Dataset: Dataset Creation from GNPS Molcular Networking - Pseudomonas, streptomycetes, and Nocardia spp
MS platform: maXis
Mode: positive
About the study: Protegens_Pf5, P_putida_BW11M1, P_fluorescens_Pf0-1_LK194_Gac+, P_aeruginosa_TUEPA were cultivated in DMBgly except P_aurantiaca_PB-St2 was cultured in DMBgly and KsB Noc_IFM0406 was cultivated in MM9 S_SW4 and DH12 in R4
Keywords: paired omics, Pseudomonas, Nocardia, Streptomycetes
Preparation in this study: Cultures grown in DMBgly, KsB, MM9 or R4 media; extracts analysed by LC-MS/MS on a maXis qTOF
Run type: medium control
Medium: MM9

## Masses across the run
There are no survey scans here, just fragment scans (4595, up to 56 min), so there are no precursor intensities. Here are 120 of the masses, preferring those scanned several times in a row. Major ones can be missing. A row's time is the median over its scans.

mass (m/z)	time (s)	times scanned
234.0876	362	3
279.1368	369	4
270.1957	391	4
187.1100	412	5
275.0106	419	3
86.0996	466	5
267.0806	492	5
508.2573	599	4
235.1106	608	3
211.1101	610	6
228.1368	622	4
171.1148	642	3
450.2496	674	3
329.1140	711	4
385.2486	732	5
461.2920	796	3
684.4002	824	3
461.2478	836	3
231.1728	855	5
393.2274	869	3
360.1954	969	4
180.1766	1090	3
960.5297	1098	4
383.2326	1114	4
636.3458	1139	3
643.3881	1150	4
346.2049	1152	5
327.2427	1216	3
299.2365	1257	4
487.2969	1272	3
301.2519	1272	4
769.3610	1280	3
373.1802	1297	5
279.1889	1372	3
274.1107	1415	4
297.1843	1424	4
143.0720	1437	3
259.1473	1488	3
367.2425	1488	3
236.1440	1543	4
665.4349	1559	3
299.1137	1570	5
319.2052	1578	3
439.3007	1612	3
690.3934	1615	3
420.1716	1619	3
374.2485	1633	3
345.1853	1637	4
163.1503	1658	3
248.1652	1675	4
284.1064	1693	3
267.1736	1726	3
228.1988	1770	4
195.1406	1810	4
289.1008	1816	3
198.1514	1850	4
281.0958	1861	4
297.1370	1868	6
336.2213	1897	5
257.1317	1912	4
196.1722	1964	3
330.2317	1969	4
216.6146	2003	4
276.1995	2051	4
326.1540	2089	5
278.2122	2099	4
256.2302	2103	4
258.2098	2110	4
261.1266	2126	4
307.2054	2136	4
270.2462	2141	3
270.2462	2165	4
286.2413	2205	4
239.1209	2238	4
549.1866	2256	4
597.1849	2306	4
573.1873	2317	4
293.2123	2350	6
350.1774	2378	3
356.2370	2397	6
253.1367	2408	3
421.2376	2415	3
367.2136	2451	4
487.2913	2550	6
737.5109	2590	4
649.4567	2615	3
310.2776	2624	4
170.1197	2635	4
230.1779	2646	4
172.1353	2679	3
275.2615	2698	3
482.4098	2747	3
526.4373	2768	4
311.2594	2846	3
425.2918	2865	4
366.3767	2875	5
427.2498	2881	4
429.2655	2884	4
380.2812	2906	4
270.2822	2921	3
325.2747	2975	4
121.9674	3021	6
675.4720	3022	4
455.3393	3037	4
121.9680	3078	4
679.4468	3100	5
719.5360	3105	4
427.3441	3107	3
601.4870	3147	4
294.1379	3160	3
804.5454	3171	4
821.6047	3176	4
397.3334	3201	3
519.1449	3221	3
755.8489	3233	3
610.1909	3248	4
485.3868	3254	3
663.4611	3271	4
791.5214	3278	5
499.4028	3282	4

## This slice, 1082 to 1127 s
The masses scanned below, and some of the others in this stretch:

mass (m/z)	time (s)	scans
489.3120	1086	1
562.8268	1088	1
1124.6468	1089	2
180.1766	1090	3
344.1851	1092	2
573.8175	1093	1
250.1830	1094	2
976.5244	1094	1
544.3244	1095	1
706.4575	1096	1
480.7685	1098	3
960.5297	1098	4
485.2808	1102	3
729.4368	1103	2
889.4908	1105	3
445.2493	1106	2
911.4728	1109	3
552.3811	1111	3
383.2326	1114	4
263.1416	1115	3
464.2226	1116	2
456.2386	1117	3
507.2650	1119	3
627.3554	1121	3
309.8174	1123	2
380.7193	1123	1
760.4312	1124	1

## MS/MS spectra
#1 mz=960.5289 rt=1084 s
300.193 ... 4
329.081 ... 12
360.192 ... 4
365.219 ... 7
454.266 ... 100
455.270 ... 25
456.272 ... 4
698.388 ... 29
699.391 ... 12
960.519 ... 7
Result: C49H70N9O11+; most likely C49H69N9O11 as [M+H]+. No structure assigned. Confidence 0.85.
Peak formulas, by exact mass:
  698.388 = C35H52N7O8+
  960.519 = precursor

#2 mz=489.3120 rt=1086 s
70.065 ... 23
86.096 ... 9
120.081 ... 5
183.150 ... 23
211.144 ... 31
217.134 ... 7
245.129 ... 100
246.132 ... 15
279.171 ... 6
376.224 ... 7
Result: C26H41N4O5+; most likely C26H40N4O5 as [M+H]+. No structure assigned. Confidence 0.95.
Peak formulas, by exact mass:
  70.065 = C4H8N+
  86.096 = C5H12N+
  120.081 = C8H10N+
  183.150 = C10H19N2O+
  211.144 = C11H19N2O2+
  217.134 = C13H17N2O+
  245.129 = C14H17N2O2+
  279.171 = C15H23N2O3+
  376.224 = C20H30N3O4+ (C6H11NO lost)
Structure candidates for C26H40N4O5 [M+H]+, most likely first:
  CC(C)CC(N)C(=O)N1CCCC1C(=O)NC(Cc1ccccc1)C(=O)NC(CC(C)C)C(=O)O (in silico): 5%
  CCC(C)C(NC(=O)C(Cc1ccccc1)NC(=O)C1CCCN1C(=O)C(N)CC(C)C)C(=O)O (in silico): 5%
  CCC(C)C(N)C(=O)N1CCCC1C(=O)NC(Cc1ccccc1)C(=O)NC(CC(C)C)C(=O)O (in silico): 4%
  other: 86%

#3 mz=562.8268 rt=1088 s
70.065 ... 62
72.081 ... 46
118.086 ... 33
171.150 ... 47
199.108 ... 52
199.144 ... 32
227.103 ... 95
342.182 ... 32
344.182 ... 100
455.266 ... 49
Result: By mass alone: 171.150 C9H19N2O+, 118.086 C5H12NO2+, 72.081 C4H10N+, 70.065 C4H8N+. Possible markers: 70.065 (proline immonium). No formula scored well. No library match.

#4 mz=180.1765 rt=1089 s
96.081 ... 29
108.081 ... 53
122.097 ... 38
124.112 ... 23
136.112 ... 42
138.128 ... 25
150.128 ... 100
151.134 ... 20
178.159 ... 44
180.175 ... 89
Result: C12H22N+; most likely C12H21N as [M+H]+. No structure assigned. Confidence 0.98.
Peak formulas, by exact mass:
  96.081 = C6H10N+ (C6H12 lost)
  108.081 = C7H10N+ (C5H12 lost)
  122.097 = C8H12N+ (C4H10 lost)
  124.112 = C8H14N+ (C4H8 lost)
  136.112 = C9H14N+ (C3H8 lost)
  138.128 = C9H16N+ (C3H6 lost)
  150.128 = C10H16N+ (C2H6 lost)
  180.175 = precursor

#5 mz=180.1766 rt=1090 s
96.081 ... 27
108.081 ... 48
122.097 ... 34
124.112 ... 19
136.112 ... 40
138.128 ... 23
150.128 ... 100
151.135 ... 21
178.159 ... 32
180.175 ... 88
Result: C12H22N+; most likely C12H21N as [M+H]+. No structure assigned. Confidence 0.98.
Peak formulas, by exact mass:
  96.081 = C6H10N+ (C6H12 lost)
  108.081 = C7H10N+ (C5H12 lost)
  122.097 = C8H12N+ (C4H10 lost)
  124.112 = C8H14N+ (C4H8 lost)
  136.112 = C9H14N+ (C3H8 lost)
  138.128 = C9H16N+ (C3H6 lost)
  150.128 = C10H16N+ (C2H6 lost)
  180.175 = precursor

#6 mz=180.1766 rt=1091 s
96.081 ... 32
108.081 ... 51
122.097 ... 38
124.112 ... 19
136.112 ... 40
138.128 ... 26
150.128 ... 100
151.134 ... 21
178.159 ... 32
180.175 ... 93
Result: The ion is C12H22N+. Confidence 1.00.
Peak formulas, by exact mass:
  96.081 = C6H10N+ (C6H12 lost)
  108.081 = C7H10N+ (C5H12 lost)
  122.097 = C8H12N+ (C4H10 lost)
  124.112 = C8H14N+ (C4H8 lost)
  136.112 = C9H14N+ (C3H8 lost)
  138.128 = C9H16N+ (C3H6 lost)
  150.128 = C10H16N+ (C2H6 lost)
  180.175 = precursor

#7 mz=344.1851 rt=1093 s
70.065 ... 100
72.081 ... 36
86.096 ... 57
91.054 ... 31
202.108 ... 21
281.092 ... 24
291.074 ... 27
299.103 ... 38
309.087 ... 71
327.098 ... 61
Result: Best ion formula, uncertain: C15H26N3O6+. The call may need more than this one scan. Confidence 0.71.
Peak formulas, by exact mass:
  70.065 = C4H8N+
  72.081 = C4H10N+
  86.096 = C5H12N+
  91.054 = C7H7+
  202.108 = C9H16NO4+ (C6H10N2O2 lost)

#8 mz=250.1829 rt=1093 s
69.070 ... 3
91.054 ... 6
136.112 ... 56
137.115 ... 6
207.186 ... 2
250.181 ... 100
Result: The ion is C15H24NO2+. Confidence 1.00.
Peak formulas, by exact mass:
  69.070 = C5H9+ (C10H15NO2 lost)
  91.054 = C7H7+ (C8H17NO2 lost)
  136.112 = C9H14N+ (C6H10O2 lost)
  250.181 = precursor

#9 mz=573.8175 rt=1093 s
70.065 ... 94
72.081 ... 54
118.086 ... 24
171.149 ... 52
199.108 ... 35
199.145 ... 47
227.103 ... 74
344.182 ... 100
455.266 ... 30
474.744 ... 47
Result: By mass alone: 171.149 C9H19N2O+, 118.086 C5H12NO2+, 72.081 C4H10N+, 70.065 C4H8N+. Possible markers: 70.065 (proline immonium). No formula scored well. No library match.

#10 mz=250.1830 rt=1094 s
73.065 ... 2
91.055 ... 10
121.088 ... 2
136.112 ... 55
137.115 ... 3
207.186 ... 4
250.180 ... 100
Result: The ion is C15H24NO2+. Confidence 1.00.
Peak formulas, by exact mass:
  91.055 = C7H7+ (C8H17NO2 lost)
  136.112 = C9H14N+ (C6H10O2 lost)
  250.180 = precursor

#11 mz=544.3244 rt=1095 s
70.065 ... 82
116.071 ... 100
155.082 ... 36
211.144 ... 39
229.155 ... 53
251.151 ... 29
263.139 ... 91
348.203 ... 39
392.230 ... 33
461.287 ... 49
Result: By mass alone: 155.082 C7H11N2O2+, 116.071 C5H10NO2+, 70.065 C4H8N+. Possible markers: 70.065 (proline immonium). No formula scored well. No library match.

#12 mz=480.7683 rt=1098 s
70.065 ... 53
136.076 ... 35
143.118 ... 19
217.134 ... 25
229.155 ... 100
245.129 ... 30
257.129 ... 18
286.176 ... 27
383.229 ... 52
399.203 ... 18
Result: By mass alone: 143.118 C7H15N2O+, 136.076 C8H10NO+, 70.065 C4H8N+. Possible markers: 136.076 (tyrosine immonium), 70.065 (proline immonium). No formula scored well. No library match.

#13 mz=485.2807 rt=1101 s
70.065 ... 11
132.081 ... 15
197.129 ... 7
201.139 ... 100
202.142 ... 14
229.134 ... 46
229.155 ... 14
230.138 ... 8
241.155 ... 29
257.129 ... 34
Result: The ion is C26H37N4O5+. Confidence 0.98.
Peak formulas, by exact mass:
  70.065 = C4H8N+
  132.081 = C9H10N+
  197.129 = C10H17N2O2+
  201.139 = C13H17N2+
  229.134 = C14H17N2O+
  229.155 = C11H21N2O3+
  241.155 = C12H21N2O3+
  257.129 = C15H17N2O2+

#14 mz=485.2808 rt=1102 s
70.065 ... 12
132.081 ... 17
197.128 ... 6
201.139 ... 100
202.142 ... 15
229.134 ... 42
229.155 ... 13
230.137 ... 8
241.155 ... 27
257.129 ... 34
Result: The ion is C26H37N4O5+. Confidence 0.98.
Peak formulas, by exact mass:
  70.065 = C4H8N+
  132.081 = C9H10N+
  197.128 = C10H17N2O2+
  201.139 = C13H17N2+
  229.134 = C14H17N2O+
  229.155 = C11H21N2O3+
  241.155 = C12H21N2O3+
  257.129 = C15H17N2O2+

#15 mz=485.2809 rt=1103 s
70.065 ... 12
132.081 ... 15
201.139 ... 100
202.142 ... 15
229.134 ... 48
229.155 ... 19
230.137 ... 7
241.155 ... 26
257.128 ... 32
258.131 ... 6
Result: The ion is C26H37N4O5+. Confidence 0.98.
Peak formulas, by exact mass:
  70.065 = C4H8N+
  132.081 = C9H10N+
  201.139 = C13H17N2+
  229.134 = C14H17N2O+
  229.155 = C11H21N2O3+
  241.155 = C12H21N2O3+
  257.128 = C15H17N2O2+

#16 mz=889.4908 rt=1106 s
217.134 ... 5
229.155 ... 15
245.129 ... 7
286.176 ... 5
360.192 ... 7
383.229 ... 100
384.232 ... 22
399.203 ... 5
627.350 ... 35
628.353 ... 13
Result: [M+H]+ of C46H64N8O10; a weak lead is CCC(C)C(NC(=O)C1CCCN1C(=O)CNC(=O)C1CCCN1C(=O)C(Cc1ccccc1)NC(=O)C1CCCN1C(=O)C(Cc1ccc(O)cc1)NC(=O)C(N)C(C)C)C(=O)O or something close to it. Confidence 0.51. Class: Carboxylic acids and derivatives.
Peak formulas, by exact mass:
  217.134 = C13H17N2O+
  229.155 = C11H21N2O3+
  245.129 = C14H17N2O2+
  286.176 = C13H24N3O4+
  360.192 = C19H26N3O4+
  627.350 = C32H47N6O7+
Structure candidates for C46H64N8O10 [M+H]+, most likely first:
  CCC(C)C(NC(=O)C1CCCN1C(=O)CNC(=O)C1CCCN1C(=O)C(Cc1ccccc1)NC(=O)C1CCCN1C(=O)C(Cc1ccc(O)cc1)NC(=O)C(N)C(C)C)C(=O)O: 38%
  other: 62%

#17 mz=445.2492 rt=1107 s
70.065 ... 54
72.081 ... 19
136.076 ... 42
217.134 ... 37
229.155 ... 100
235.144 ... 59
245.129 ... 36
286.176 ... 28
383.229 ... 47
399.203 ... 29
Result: Mass differences fit C2H6O to 399.203. By mass alone: 136.076 C8H10NO+, 72.081 C4H10N+, 70.065 C4H8N+. Possible markers: 136.076 (tyrosine immonium), 70.065 (proline immonium). Tentative formulas, best first: C23H33N4O5+ 0.43. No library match.

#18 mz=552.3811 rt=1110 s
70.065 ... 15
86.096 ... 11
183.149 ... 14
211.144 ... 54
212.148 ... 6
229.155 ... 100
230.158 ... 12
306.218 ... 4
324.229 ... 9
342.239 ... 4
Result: C28H50N5O6+; most likely C28H49N5O6 as [M+H]+. No structure assigned. Confidence 0.97.
Peak formulas, by exact mass:
  70.065 = C4H8N+
  86.096 = C5H12N+
  183.149 = C10H19N2O+
  211.144 = C11H19N2O2+
  229.155 = C11H21N2O3+
  324.229 = C17H30N3O3+
  342.239 = C17H32N3O4+
Structure candidates for C28H49N5O6 [M+H]+, most likely first:
  CC(C)CC(N)C(=O)N1CCCC1C(=O)NC(CC(C)C)C(=O)N1CCCC1C(=O)NC(CC(C)C)C(=O)O: 33%
  CCC(C)C(N)C(=O)N1CCCC1C(=O)NC(C(=O)N1CCCC1C(=O)NC(C(=O)O)C(C)CC)C(C)CC (in silico): 10%
  other: 57%

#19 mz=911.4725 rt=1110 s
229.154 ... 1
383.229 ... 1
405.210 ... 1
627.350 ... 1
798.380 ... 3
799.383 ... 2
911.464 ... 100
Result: Appears at about the same time as scan 16, and the two masses fit one molecule, C46H64N8O10, as [M+H]+ there and [M+Na]+ here. That would make the ion C46H64N8NaO10+.
Peak formulas, by exact mass:
  229.154 = C11H21N2O3+
  911.464 = precursor
Structure candidates for C46H64N8O10 [M+Na]+, most likely first:
  CCC(C)C(NC(=O)C1CCCN1C(=O)CNC(=O)C1CCCN1C(=O)C(Cc1ccccc1)NC(=O)C1CCCN1C(=O)C(Cc1ccc(O)cc1)NC(=O)C(N)C(C)C)C(=O)O: 28%
  CC(C)CC(NC(=O)C1CCCN1C(=O)CNC(=O)C1CCCN1C(=O)C(Cc1ccccc1)NC(=O)C1CCCN1C(=O)C(Cc1ccc(O)cc1)NC(=O)C(N)C(C)C)C(=O)O (in silico): 4%
  other: 68%

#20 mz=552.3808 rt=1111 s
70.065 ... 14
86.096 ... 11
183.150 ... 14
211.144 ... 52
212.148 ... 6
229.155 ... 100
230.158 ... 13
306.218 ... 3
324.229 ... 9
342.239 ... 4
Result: C28H50N5O6+; most likely C28H49N5O6 as [M+H]+. No structure assigned. Confidence 0.98. Class: Carboxylic acids and derivatives.
Peak formulas, by exact mass:
  70.065 = C4H8N+
  86.096 = C5H12N+
  183.150 = C10H19N2O+
  211.144 = C11H19N2O2+
  229.155 = C11H21N2O3+
  324.229 = C17H30N3O3+
  342.239 = C17H32N3O4+
Structure candidates for C28H49N5O6 [M+H]+, most likely first:
  CC(C)CC(N)C(=O)N1CCCC1C(=O)NC(CC(C)C)C(=O)N1CCCC1C(=O)NC(CC(C)C)C(=O)O: 33%
  CCC(C)C(N)C(=O)N1CCCC1C(=O)NC(C(=O)N1CCCC1C(=O)NC(C(=O)O)C(C)CC)C(C)CC (in silico): 10%
  other: 57%

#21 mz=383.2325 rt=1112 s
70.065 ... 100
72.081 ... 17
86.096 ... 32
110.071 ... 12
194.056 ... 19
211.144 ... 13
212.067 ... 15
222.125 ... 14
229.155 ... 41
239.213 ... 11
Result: Best ion formula, uncertain: C18H31N4O5+. Confidence 0.59.
Peak formulas, by exact mass:
  70.065 = C4H8N+
  72.081 = C4H10N+
  86.096 = C5H12N+
  110.071 = C5H8N3+
  194.056 = C8H8N3O3+ (C10H23NO2 lost)
  211.144 = C11H19N2O2+ (C7H12N2O3 lost)
  212.067 = C8H10N3O4+ (C10H21NO lost)
  222.125 = C11H16N3O2+ (C7H15NO3 lost)
  229.155 = C11H21N2O3+ (C7H10N2O2 lost)

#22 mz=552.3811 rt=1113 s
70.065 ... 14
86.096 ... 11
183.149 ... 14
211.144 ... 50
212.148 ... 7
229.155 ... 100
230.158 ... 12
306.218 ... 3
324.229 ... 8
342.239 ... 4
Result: C28H50N5O6+; most likely C28H49N5O6 as [M+H]+. No structure assigned. Confidence 0.97.
Peak formulas, by exact mass:
  70.065 = C4H8N+
  86.096 = C5H12N+
  183.149 = C10H19N2O+
  211.144 = C11H19N2O2+
  229.155 = C11H21N2O3+
  324.229 = C17H30N3O3+
  342.239 = C17H32N3O4+
Structure candidates for C28H49N5O6 [M+H]+, most likely first:
  CC(C)CC(N)C(=O)N1CCCC1C(=O)NC(CC(C)C)C(=O)N1CCCC1C(=O)NC(CC(C)C)C(=O)O: 33%
  CCC(C)C(N)C(=O)N1CCCC1C(=O)NC(C(=O)N1CCCC1C(=O)NC(C(=O)O)C(C)CC)C(C)CC (in silico): 10%
  other: 57%

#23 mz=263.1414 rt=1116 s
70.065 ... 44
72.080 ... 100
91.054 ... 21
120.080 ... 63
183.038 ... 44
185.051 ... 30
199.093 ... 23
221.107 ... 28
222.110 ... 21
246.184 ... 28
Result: C14H19N2O3+; most likely C14H18N2O3 as [M+H]+. No structure assigned.

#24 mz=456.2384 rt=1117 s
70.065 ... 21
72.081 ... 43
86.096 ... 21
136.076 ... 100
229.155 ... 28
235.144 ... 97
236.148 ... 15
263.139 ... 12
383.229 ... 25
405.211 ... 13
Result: By mass alone: 136.076 C8H10NO+, 86.096 C5H12N+, 72.081 C4H10N+, 70.065 C4H8N+. Possible markers: 136.076 (tyrosine immonium), 86.096 (leucine or isoleucine immonium), 70.065 (proline immonium). No formula scored well. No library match.

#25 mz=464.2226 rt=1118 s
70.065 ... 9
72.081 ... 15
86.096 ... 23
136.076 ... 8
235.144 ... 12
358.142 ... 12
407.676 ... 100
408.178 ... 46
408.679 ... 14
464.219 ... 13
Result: By mass alone: 136.076 C8H10NO+, 86.096 C5H12N+, 72.081 C4H10N+, 70.065 C4H8N+. Possible markers: 86.096 (leucine or isoleucine immonium). No formula scored well. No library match.

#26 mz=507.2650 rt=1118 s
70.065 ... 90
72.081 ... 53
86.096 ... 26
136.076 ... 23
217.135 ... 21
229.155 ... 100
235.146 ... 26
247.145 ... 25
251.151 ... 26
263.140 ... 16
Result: By mass alone: 136.076 C8H10NO+, 86.096 C5H12N+, 72.081 C4H10N+, 70.065 C4H8N+. Possible markers: 136.076 (tyrosine immonium), 86.096 (leucine or isoleucine immonium), 70.065 (proline immonium). No formula scored well. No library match.

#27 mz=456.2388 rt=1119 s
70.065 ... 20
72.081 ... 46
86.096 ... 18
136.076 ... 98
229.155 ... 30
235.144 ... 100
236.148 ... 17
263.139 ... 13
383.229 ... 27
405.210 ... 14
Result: By mass alone: 136.076 C8H10NO+, 86.096 C5H12N+, 72.081 C4H10N+, 70.065 C4H8N+. Possible markers: 136.076 (tyrosine immonium), 86.096 (leucine or isoleucine immonium), 70.065 (proline immonium). No formula scored well. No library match.

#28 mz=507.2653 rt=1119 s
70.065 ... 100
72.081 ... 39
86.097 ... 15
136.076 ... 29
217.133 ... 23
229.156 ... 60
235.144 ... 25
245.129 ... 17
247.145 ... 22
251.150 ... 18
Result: By mass alone: 136.076 C8H10NO+, 86.097 C5H12N+, 72.081 C4H10N+, 70.065 C4H8N+. Possible markers: 136.076 (tyrosine immonium), 86.097 (leucine or isoleucine immonium), 70.065 (proline immonium). No formula scored well. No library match.

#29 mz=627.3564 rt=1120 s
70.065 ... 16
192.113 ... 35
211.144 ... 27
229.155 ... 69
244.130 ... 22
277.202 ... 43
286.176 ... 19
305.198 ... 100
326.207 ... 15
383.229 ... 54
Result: C32H47N6O7+; most likely C32H46N6O7 as [M+H]+. No structure assigned. Confidence 0.94.
Peak formulas, by exact mass:
  70.065 = C4H8N+
  192.113 = C10H14N3O+
  211.144 = C11H19N2O2+
  229.155 = C11H21N2O3+
  244.130 = C10H18N3O4+
  286.176 = C13H24N3O4+
  305.198 = C16H25N4O2+
  326.207 = C16H28N3O4+
  383.229 = C18H31N4O5+
Structure candidates for C32H46N6O7 [M+H]+, most likely first:
  Isoleucine, L-prolyl-phenylalanyl-prolylglycyl-prolyl-, CCC(C)C(NC(=O)C1CCCN1C(=O)CNC(=O)C1CCCN1C(=O)C(Cc1ccccc1)NC(=O)C1CCCN1)C(=O)O: 41%
  other: 59%

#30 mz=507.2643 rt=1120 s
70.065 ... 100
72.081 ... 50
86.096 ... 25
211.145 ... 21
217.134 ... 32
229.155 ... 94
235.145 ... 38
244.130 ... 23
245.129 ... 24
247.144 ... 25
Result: By mass alone: 86.096 C5H12N+, 72.081 C4H10N+, 70.065 C4H8N+. Possible markers: 86.096 (leucine or isoleucine immonium), 70.065 (proline immonium). No formula scored well. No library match.

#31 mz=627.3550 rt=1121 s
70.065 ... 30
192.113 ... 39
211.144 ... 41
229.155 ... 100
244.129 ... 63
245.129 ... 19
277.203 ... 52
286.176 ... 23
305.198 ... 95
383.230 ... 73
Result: C32H47N6O7+; most likely C32H46N6O7 as [M+H]+. No structure assigned. Confidence 0.94.
Peak formulas, by exact mass:
  70.065 = C4H8N+
  192.113 = C10H14N3O+
  211.144 = C11H19N2O2+
  229.155 = C11H21N2O3+
  244.129 = C10H18N3O4+
  245.129 = C14H17N2O2+
  277.203 = C15H25N4O+
  286.176 = C13H24N3O4+
  305.198 = C16H25N4O2+
  383.230 = C18H31N4O5+
Structure candidates for C32H46N6O7 [M+H]+, most likely first:
  Isoleucine, L-prolyl-phenylalanyl-prolylglycyl-prolyl-, CCC(C)C(NC(=O)C1CCCN1C(=O)CNC(=O)C1CCCN1C(=O)C(Cc1ccccc1)NC(=O)C1CCCN1)C(=O)O: 41%
  other: 59%

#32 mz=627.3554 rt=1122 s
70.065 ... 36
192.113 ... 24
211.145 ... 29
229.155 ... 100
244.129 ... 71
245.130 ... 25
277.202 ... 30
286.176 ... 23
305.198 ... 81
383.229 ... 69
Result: C32H47N6O7+; most likely C32H46N6O7 as [M+H]+. No structure assigned. Confidence 0.94.
Peak formulas, by exact mass:
  70.065 = C4H8N+
  192.113 = C10H14N3O+
  211.145 = C11H19N2O2+
  229.155 = C11H21N2O3+
  244.129 = C10H18N3O4+
  277.202 = C15H25N4O+
  286.176 = C13H24N3O4+
  305.198 = C16H25N4O2+
  383.229 = C18H31N4O5+
Structure candidates for C32H46N6O7 [M+H]+, most likely first:
  Isoleucine, L-prolyl-phenylalanyl-prolylglycyl-prolyl-, CCC(C)C(NC(=O)C1CCCN1C(=O)CNC(=O)C1CCCN1C(=O)C(Cc1ccccc1)NC(=O)C1CCCN1)C(=O)O: 41%
  other: 59%

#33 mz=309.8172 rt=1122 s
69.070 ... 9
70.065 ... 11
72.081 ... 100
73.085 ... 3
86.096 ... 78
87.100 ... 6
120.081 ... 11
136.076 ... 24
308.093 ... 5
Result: By mass alone: 86.096 C5H12N+, 72.081 C4H10N+, 70.065 C4H8N+, 69.070 C5H9+. Possible markers: 86.096 (leucine or isoleucine immonium). No formula scored well. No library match.

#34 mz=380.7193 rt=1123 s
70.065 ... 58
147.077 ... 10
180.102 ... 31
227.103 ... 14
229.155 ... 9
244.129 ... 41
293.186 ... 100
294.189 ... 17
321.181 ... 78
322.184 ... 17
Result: By mass alone: 147.077 C5H11N2O3+, 70.065 C4H8N+. Possible markers: 70.065 (proline immonium). No formula scored well. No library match.

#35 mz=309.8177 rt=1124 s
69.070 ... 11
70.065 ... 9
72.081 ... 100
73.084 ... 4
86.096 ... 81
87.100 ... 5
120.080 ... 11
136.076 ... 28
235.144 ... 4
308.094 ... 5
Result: By mass alone: 86.096 C5H12N+, 72.081 C4H10N+, 70.065 C4H8N+, 69.070 C5H9+. Possible markers: 86.096 (leucine or isoleucine immonium). No formula scored well. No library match.

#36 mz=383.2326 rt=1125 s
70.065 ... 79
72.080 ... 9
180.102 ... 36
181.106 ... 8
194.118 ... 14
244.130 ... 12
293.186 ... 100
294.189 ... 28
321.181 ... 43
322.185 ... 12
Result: Best ion formula, uncertain: C18H31N4O5+. Confidence 0.59.
Peak formulas, by exact mass:
  70.065 = C4H8N+
  72.080 = C4H10N+
  180.102 = C10H14NO2+
  194.118 = C11H16NO2+ (C7H15N3O3 lost)
  244.130 = C10H18N3O4+ (C8H13NO lost)
  293.186 = C16H25N2O3+ (C2H6N2O2 lost)
  321.181 = C17H25N2O4+ (CH6N2O lost)

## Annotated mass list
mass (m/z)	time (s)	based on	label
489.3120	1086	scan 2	probably C26H40N4O5 [M+H]+
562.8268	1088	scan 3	not assigned
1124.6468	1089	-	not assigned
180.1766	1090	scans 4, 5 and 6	probably C12H21N [M+H]+
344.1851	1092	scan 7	tentatively C15H26N3O6+
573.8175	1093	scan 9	not assigned
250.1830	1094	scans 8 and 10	C15H24NO2+
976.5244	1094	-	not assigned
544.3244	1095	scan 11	not assigned
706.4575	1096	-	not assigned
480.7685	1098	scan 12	not assigned
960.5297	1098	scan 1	probably C49H69N9O11 [M+H]+
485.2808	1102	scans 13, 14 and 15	C26H37N4O5+
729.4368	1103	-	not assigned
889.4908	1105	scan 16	tentatively CCC(C)C(NC(=O)C1CCCN1C(=O)CNC(=O)C1CCCN1C(=O)C(Cc1ccccc1)NC(=O)C1CCCN1C(=O)C(Cc1ccc(O)cc1)NC(=O)C(N)C(C)C)C(=O)O or an isomer, C46H64N8O10 [M+H]+
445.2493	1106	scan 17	not assigned
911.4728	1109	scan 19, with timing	probably [M+Na]+ of the molecule that gives 889.4908 (C46H64N8O10)
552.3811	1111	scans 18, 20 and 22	probably C28H49N5O6 [M+H]+
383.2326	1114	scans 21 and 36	tentatively C18H31N4O5+
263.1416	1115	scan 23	probably C14H18N2O3 [M+H]+
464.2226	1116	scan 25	not assigned
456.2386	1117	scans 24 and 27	not assigned
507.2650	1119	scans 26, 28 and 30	not assigned
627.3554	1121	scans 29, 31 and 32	probably C32H46N6O7 [M+H]+
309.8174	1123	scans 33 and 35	not assigned
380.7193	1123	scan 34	not assigned
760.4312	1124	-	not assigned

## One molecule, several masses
- At 1105 s, 2 masses probably come from one molecule, tentatively CCC(C)C(NC(=O)C1CCCN1C(=O)CNC(=O)C1CCCN1C(=O)C(Cc1ccccc1)NC(=O)C1CCCN1C(=O)C(Cc1ccc(O)cc1)NC(=O)C(N)C(C)C)C(=O)O or an isomer (C46H64N8O10): 889.4908 [M+H]+ and 911.4728 [M+Na]+.